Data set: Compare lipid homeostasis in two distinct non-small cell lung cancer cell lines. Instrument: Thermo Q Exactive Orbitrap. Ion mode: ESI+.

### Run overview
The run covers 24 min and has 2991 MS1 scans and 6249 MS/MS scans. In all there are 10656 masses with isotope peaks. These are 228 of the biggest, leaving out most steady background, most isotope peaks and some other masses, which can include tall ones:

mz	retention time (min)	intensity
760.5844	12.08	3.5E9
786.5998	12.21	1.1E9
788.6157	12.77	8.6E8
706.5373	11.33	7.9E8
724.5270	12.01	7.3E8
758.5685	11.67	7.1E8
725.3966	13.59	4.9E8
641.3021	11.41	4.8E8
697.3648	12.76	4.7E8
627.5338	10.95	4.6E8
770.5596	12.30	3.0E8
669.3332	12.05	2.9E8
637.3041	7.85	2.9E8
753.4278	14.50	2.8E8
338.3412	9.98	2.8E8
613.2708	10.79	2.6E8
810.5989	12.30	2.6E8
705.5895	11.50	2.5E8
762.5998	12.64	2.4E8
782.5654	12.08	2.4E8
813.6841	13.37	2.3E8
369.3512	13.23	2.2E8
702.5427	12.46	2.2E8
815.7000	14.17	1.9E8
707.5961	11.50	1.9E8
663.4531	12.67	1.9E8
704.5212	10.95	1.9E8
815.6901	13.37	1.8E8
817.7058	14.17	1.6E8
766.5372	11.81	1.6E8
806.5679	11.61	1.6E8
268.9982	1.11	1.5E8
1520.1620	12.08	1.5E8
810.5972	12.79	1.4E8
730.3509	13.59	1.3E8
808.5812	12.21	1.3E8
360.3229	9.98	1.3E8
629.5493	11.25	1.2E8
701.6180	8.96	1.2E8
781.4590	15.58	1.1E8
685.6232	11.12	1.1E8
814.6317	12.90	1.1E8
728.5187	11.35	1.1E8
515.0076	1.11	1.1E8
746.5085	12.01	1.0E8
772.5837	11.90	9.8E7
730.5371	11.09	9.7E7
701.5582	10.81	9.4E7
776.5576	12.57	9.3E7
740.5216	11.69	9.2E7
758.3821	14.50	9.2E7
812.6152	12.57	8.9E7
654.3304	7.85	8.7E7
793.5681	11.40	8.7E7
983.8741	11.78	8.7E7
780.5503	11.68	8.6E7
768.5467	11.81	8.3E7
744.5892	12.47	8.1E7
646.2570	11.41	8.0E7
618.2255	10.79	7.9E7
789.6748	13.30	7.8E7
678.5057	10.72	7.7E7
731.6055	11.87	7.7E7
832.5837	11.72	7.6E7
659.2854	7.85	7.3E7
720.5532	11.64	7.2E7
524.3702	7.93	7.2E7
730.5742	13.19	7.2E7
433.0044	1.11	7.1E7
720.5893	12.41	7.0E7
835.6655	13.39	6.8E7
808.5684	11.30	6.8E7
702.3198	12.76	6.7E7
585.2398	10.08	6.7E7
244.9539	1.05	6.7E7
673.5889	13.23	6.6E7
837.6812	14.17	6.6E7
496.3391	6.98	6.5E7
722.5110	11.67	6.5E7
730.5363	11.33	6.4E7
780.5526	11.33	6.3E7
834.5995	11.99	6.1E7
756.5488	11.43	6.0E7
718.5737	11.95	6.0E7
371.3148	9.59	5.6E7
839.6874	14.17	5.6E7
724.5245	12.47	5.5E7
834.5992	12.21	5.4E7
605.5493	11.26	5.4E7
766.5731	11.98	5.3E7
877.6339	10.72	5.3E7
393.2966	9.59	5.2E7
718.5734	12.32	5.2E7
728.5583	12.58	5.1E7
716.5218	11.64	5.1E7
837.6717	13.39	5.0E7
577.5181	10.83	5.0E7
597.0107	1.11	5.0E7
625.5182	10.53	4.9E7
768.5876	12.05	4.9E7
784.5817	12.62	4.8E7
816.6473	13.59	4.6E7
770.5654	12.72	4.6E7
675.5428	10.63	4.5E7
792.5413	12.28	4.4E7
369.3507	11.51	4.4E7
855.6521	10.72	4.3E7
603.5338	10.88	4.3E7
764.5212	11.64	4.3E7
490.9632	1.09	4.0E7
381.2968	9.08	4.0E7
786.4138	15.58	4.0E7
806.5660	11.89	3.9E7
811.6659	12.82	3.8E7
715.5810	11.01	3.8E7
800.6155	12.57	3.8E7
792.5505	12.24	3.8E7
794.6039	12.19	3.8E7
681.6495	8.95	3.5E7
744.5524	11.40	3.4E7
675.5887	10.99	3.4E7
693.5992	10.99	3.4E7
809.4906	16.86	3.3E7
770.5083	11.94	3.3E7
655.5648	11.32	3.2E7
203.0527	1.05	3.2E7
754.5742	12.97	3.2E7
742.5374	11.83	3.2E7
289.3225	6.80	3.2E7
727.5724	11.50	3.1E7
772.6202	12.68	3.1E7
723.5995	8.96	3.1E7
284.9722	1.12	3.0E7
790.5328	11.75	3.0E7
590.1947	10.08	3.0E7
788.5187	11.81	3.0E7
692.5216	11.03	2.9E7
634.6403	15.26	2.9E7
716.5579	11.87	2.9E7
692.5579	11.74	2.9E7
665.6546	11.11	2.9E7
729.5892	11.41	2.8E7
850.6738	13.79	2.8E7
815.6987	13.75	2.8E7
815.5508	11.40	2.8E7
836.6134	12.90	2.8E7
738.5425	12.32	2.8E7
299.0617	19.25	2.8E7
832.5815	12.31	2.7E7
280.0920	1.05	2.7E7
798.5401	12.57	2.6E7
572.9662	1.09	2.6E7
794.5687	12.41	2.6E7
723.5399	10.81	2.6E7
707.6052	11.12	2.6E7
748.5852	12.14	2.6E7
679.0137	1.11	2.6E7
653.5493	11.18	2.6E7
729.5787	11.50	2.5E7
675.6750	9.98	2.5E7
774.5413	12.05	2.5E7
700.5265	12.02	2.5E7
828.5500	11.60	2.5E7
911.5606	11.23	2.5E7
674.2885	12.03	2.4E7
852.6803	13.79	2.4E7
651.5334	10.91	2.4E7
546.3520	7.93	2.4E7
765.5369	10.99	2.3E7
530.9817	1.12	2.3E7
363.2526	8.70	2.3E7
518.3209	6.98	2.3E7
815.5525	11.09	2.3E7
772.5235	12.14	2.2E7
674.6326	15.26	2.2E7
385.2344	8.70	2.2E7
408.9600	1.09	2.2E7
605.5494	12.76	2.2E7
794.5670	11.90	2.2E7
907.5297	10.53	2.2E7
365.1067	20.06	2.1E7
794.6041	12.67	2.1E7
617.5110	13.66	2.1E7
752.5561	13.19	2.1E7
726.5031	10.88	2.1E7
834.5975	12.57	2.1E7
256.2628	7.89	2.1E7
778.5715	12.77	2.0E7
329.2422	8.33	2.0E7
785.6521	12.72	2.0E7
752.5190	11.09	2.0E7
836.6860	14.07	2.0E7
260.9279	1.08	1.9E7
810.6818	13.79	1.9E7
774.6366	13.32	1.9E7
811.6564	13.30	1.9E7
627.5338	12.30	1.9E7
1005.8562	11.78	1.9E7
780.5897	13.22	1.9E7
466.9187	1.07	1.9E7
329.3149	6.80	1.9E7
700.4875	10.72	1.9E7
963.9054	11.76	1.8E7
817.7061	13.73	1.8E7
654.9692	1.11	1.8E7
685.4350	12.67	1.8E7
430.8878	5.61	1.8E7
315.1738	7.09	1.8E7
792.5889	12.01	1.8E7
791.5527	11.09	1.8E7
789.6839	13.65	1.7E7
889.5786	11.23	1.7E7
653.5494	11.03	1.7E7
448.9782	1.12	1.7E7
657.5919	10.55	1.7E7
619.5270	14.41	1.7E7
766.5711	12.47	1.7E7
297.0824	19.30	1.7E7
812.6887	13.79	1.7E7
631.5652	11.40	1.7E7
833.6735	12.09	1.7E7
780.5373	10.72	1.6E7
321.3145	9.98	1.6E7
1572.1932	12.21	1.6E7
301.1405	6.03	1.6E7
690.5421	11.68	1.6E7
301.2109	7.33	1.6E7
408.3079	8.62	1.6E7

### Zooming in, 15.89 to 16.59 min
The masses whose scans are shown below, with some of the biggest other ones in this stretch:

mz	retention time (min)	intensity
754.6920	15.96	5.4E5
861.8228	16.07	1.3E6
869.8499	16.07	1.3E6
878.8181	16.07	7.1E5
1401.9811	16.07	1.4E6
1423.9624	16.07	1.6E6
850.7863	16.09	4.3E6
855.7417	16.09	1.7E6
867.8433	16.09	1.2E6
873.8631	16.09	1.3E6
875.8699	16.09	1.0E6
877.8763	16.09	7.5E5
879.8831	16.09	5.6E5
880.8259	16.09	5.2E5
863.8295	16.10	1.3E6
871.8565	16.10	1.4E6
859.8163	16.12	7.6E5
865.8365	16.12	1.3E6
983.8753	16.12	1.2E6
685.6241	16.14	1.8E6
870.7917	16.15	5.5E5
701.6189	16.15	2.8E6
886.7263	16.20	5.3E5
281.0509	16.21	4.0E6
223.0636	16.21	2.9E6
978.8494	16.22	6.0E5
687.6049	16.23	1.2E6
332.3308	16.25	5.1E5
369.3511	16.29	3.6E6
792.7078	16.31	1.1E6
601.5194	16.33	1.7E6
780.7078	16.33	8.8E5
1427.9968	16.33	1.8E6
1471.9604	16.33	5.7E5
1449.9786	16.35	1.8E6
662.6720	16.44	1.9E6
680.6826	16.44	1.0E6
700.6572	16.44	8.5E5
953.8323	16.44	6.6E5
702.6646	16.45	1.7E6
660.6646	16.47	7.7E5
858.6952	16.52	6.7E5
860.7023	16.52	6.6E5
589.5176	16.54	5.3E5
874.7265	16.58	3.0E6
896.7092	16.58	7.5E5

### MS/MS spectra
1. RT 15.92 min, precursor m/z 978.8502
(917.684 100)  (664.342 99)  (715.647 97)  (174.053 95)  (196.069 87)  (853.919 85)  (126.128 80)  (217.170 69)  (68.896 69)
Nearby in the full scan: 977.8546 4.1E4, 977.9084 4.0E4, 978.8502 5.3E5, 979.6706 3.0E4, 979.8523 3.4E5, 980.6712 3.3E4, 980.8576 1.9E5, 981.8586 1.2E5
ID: Tentative composition C63H112NO6+. This scan alone may not settle the call. Much of the strong signal is not assigned to this ion.

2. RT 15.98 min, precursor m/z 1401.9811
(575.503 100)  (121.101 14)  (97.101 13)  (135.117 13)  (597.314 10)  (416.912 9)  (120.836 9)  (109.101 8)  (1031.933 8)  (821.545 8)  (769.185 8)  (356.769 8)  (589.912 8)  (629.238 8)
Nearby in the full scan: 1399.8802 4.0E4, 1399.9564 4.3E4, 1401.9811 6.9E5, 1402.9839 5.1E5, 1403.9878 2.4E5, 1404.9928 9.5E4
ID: Tentative composition C77H143O17P2+. This scan alone may not settle the call. Much of the strong signal is not assigned to this ion.

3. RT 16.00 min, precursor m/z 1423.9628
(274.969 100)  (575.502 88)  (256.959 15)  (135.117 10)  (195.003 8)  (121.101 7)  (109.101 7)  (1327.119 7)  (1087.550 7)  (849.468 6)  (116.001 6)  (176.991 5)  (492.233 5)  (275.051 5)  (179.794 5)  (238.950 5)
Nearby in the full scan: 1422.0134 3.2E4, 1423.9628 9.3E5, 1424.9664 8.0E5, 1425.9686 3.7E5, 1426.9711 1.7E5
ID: Assigned ions: 274.969 C3H10NaO9P2+, 256.959 C3H8NaO8P2+. Tentatively the lipid CL 68:4 (C77H142O17P2, [M+Na]+). (p = 0.51)

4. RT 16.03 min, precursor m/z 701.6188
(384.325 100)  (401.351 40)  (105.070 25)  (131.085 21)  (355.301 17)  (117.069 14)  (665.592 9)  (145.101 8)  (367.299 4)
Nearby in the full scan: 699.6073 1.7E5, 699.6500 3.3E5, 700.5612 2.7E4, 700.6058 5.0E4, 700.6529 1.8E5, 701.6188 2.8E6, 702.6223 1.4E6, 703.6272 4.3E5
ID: Fragment formulas: 401.351 C26H45N2O+, 384.325 C26H42NO+, 105.070 C8H9+. Tentative composition C44H81N2O4+. (p = 0.67). Likely class: Fatty Acyls.
Possible structures for C44H80N2O4 [M+H]+ (probability): CCCCCCC(O)CCCCCCCCCCC(=O)NCc1cccc(CNC(=O)CCCCCCCCCCC(O)CCCCCC)c1, p=0.47; something else, p=0.53

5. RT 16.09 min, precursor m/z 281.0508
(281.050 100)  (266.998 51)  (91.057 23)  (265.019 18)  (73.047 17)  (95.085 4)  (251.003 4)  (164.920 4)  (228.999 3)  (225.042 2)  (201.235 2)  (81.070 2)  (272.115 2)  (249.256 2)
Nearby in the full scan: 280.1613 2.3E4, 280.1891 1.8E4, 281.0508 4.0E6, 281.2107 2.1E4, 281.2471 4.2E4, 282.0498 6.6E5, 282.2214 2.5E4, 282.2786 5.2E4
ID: Likely siloxane background ion. (p = 0.95)

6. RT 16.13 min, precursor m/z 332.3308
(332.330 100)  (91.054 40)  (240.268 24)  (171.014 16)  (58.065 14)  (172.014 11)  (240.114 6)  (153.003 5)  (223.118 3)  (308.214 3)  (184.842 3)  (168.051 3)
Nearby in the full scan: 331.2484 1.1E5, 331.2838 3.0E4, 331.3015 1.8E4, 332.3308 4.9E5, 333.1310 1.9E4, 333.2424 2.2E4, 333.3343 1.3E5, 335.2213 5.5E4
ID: Fragment formulas: 240.268 C16H34N+, 91.054 C7H7+. [M]+ of C23H42N: Benzyl-dimethyl-tetradecylammonium, CCCCCCCCCCCCCC[N+](C)(C)Cc1ccccc1, or an isomer much like it. (p = 0.98). Likely class: Benzene and substituted derivatives.
Possible structures for C23H42N [M]+ (probability): Benzyl-dimethyl-tetradecylammonium, CCCCCCCCCCCCCC[N+](C)(C)Cc1ccccc1, p=0.48; something else, p=0.52

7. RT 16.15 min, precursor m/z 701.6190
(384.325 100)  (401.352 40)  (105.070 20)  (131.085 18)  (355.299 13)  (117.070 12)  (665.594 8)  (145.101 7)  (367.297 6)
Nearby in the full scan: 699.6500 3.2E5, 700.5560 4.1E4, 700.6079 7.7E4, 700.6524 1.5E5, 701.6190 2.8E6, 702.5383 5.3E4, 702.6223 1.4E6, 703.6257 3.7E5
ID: Assigned ions: 401.352 C26H45N2O+, 384.325 C26H42NO+, 355.299 C25H39O+, 131.085 C10H11+, 117.070 C9H9+, 105.070 C8H9+. Tentative composition C44H81N2O4+. (p = 0.67). Likely class: Fatty Acyls.
Possible structures for C44H80N2O4 [M+H]+ (probability): CCCCCCC(O)CCCCCCCCCCC(=O)NCc1cccc(CNC(=O)CCCCCCCCCCC(O)CCCCCC)c1, p=0.47; something else, p=0.53

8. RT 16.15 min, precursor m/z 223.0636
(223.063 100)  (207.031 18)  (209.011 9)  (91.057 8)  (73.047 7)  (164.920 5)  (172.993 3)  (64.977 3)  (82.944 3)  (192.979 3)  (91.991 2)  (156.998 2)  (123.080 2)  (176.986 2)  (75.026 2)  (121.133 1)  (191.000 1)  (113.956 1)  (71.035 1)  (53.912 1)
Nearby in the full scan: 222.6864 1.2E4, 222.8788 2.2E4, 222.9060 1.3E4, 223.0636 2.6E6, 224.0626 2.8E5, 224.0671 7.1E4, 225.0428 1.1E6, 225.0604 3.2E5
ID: Likely siloxane background ion. (p = 0.95)

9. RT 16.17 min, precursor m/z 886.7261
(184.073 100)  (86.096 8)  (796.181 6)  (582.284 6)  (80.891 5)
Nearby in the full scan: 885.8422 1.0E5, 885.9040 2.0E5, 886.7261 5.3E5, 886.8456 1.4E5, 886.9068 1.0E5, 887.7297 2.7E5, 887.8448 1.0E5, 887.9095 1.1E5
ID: Assigned ions: 184.073 C5H15NO4P+, 86.096 C5H12N+. Fragments are those of a phosphatidylcholine. Mass fits PC 43:1, C51H100NO8P, as [M+H]+.

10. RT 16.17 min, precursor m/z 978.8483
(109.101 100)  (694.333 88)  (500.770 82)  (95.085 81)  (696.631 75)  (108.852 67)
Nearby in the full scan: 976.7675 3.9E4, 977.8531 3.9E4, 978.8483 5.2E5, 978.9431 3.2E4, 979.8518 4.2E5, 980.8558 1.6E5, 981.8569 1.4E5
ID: Assigned product ions: 109.101 C8H13+, 95.085 C7H11+. The ion is C63H112NO6+.

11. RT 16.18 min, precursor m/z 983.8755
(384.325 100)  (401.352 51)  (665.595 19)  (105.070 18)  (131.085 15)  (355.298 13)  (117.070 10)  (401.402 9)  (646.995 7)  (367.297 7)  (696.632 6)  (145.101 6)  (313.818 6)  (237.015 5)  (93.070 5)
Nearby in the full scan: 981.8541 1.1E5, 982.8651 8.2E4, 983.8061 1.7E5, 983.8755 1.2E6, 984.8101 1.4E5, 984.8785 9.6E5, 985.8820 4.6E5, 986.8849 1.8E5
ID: Fragments with one fitting formula: 145.101 C11H13+, 131.085 C10H11+, 117.070 C9H9+, 105.070 C8H9+. Formula: undetermined. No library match.

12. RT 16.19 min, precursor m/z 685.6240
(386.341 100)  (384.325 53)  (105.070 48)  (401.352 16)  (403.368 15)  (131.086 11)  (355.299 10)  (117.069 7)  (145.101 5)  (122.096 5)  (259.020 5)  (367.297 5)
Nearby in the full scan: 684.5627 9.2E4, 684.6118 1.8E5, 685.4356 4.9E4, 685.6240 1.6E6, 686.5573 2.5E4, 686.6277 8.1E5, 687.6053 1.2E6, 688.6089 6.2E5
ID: Assigned product ions: 401.352 C26H45N2O+, 386.341 C26H44NO+, 384.325 C26H42NO+, 105.070 C8H9+. Tentative composition C44H81N2O3+. (p = 0.67).
Possible structures for C44H80N2O3 [M+H]+ (probability): CCCCCCCCCCCCCCCCCC(=O)NCc1cccc(CNC(=O)CCCCCCCCCCC(O)CCCCCC)c1, p=0.15; CCCCCCCCCCCCCCCCCC(=O)NCc1ccc(CNC(=O)CCCCCCCCCCC(O)CCCCCC)cc1 (in silico), p=0.04; something else, p=0.81

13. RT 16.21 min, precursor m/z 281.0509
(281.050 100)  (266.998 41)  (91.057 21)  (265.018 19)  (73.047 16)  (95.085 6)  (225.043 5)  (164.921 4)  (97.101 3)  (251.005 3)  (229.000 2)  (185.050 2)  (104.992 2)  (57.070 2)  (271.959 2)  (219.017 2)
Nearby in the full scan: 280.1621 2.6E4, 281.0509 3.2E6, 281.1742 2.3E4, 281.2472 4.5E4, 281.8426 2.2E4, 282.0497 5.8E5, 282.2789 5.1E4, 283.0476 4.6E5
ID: Likely siloxane background ion. (p = 0.95)

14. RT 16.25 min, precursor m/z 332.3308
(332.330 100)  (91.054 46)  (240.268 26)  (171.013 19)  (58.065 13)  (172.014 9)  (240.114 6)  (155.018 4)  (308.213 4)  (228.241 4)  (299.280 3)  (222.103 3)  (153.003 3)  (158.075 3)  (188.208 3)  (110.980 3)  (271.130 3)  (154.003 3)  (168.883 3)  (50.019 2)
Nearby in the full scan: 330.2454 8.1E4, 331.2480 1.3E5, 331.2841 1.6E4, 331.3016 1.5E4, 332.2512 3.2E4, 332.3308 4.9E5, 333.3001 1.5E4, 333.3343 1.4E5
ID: Fragment formulas: 240.268 C16H34N+, 91.054 C7H7+, 58.065 C3H8N+. [M]+ of C23H42N: Benzyl-dimethyl-tetradecylammonium, CCCCCCCCCCCCCC[N+](C)(C)Cc1ccccc1, or an isomer much like it. (p = 0.96). Likely class: Benzene and substituted derivatives.
Possible structures for C23H42N [M]+ (probability): Benzyl-dimethyl-tetradecylammonium, CCCCCCCCCCCCCC[N+](C)(C)Cc1ccccc1, p=0.47; something else, p=0.53

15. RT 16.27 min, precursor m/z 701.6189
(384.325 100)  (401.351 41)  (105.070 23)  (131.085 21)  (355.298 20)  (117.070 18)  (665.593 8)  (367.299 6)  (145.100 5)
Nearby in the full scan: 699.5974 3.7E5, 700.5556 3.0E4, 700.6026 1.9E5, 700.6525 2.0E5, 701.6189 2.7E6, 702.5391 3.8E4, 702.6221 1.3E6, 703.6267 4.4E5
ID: Peaks explained: 401.351 C26H45N2O+, 384.325 C26H42NO+. Tentative composition C44H81N2O4+. (p = 0.67). Likely class: Fatty Acyls.
Possible structures for C44H80N2O4 [M+H]+ (probability): CCCCCCC(O)CCCCCCCCCCC(=O)NCc1cccc(CNC(=O)CCCCCCCCCCC(O)CCCCCC)c1, p=0.47; something else, p=0.53

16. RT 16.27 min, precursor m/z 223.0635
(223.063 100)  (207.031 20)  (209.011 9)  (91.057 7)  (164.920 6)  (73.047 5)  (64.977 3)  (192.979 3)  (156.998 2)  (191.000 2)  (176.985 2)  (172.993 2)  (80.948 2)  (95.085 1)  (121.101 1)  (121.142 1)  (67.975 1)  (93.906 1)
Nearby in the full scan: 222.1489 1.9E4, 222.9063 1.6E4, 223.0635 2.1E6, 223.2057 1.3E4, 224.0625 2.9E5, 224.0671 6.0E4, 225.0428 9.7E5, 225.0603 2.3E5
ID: Likely siloxane background ion. (p = 0.95)

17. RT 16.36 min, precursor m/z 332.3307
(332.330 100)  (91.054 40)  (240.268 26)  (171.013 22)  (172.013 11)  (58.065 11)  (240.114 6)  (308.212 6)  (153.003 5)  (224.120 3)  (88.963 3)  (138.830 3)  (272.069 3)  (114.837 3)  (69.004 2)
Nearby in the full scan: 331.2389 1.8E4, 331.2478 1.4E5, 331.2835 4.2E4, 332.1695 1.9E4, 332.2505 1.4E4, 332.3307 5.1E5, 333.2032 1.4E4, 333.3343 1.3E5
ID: Assigned product ions: 240.268 C16H34N+, 91.054 C7H7+. [M]+ of C23H42N: Benzyl-dimethyl-tetradecylammonium, CCCCCCCCCCCCCC[N+](C)(C)Cc1ccccc1, or an isomer much like it. (p = 0.97). Likely class: Benzene and substituted derivatives.
Possible structures for C23H42N [M]+ (probability): Benzyl-dimethyl-tetradecylammonium, CCCCCCCCCCCCCC[N+](C)(C)Cc1ccccc1, p=0.48; something else, p=0.52

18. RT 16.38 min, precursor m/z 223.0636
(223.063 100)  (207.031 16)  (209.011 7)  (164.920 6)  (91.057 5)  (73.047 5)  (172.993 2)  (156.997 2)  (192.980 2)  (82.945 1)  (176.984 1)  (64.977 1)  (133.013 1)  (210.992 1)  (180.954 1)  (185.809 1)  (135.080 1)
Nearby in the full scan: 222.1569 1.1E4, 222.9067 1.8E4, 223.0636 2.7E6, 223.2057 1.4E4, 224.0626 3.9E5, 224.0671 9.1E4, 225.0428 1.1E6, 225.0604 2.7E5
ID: Likely siloxane background ion. (p = 0.95)

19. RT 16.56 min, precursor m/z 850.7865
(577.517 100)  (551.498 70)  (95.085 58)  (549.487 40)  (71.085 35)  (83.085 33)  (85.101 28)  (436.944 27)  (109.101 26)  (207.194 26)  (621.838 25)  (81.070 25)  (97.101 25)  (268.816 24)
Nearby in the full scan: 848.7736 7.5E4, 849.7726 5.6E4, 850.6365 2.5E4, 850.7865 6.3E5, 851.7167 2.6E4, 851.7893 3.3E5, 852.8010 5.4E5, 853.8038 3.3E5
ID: Assigned product ions: 577.517 C37H69O4+, 549.487 C35H65O4+, 95.085 C7H11+. Tentative composition C53H104NO6+.

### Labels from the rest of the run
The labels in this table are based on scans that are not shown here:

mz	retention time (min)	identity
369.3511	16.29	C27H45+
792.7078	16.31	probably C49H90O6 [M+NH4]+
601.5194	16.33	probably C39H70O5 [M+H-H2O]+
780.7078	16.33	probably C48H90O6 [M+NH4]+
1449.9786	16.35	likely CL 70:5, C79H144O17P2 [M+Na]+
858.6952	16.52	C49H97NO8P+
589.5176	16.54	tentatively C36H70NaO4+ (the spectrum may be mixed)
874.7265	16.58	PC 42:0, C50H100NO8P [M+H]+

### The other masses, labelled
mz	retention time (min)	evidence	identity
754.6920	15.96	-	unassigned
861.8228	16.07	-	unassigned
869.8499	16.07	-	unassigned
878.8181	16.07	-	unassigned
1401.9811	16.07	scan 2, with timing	probably [M+H]+ of the molecule that gives 1423.9624 (tentatively CL 68:4)
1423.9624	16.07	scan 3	tentatively CL 68:4, C77H142O17P2 [M+Na]+
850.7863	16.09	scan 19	tentatively C53H104NO6+
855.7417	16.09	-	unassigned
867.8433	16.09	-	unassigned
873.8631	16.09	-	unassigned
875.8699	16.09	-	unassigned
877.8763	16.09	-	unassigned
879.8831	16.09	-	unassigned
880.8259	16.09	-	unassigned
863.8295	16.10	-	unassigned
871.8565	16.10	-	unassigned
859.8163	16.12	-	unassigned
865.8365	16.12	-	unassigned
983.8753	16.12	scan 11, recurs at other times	unassigned (perhaps background, or a peak's tail)
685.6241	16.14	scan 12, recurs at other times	tentatively C44H81N2O3+ (perhaps background, or a peak's tail)
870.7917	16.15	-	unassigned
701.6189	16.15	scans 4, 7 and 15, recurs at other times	tentatively C44H81N2O4+ (perhaps background, or a peak's tail)
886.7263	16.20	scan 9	PC 43:1, C51H100NO8P [M+H]+
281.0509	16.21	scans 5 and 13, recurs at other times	probably a siloxane background ion (perhaps background, or a peak's tail)
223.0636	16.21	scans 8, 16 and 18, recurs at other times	probably a siloxane background ion (perhaps background, or a peak's tail)
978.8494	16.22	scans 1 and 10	tentatively C63H112NO6+ (the spectrum may be mixed)
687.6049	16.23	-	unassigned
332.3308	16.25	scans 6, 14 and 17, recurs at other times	Benzyl-dimethyl-tetradecylammonium or an isomer, C23H42N [M]+, usually a lab contaminant (perhaps background, or a peak's tail)
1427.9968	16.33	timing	probably [M+H]+ of the molecule that gives 1449.9786 (likely CL 70:5)
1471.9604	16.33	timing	probably [M+2Na-H]+ of the molecule that gives 1449.9786 (likely CL 70:5)
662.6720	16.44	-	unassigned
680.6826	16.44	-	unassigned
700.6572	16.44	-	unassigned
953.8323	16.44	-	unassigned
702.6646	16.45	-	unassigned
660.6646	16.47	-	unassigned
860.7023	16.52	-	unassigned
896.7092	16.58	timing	probably [M+Na]+ of the molecule that gives 874.7265 (PC 42:0)

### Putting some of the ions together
- At 16.07 min, 2 masses probably come from one molecule, tentatively CL 68:4 (C77H142O17P2): 1423.9624 [M+Na]+ and 1401.9811 [M+H]+.
- At 16.35 min, 3 masses probably come from one molecule, likely CL 70:5 (C79H144O17P2): 1449.9786 [M+Na]+, 1427.9968 [M+H]+ and 1471.9604 [M+2Na-H]+.
- At 16.58 min, 2 masses probably come from one molecule, PC 42:0 (C50H100NO8P): 874.7265 [M+H]+ and 896.7092 [M+Na]+.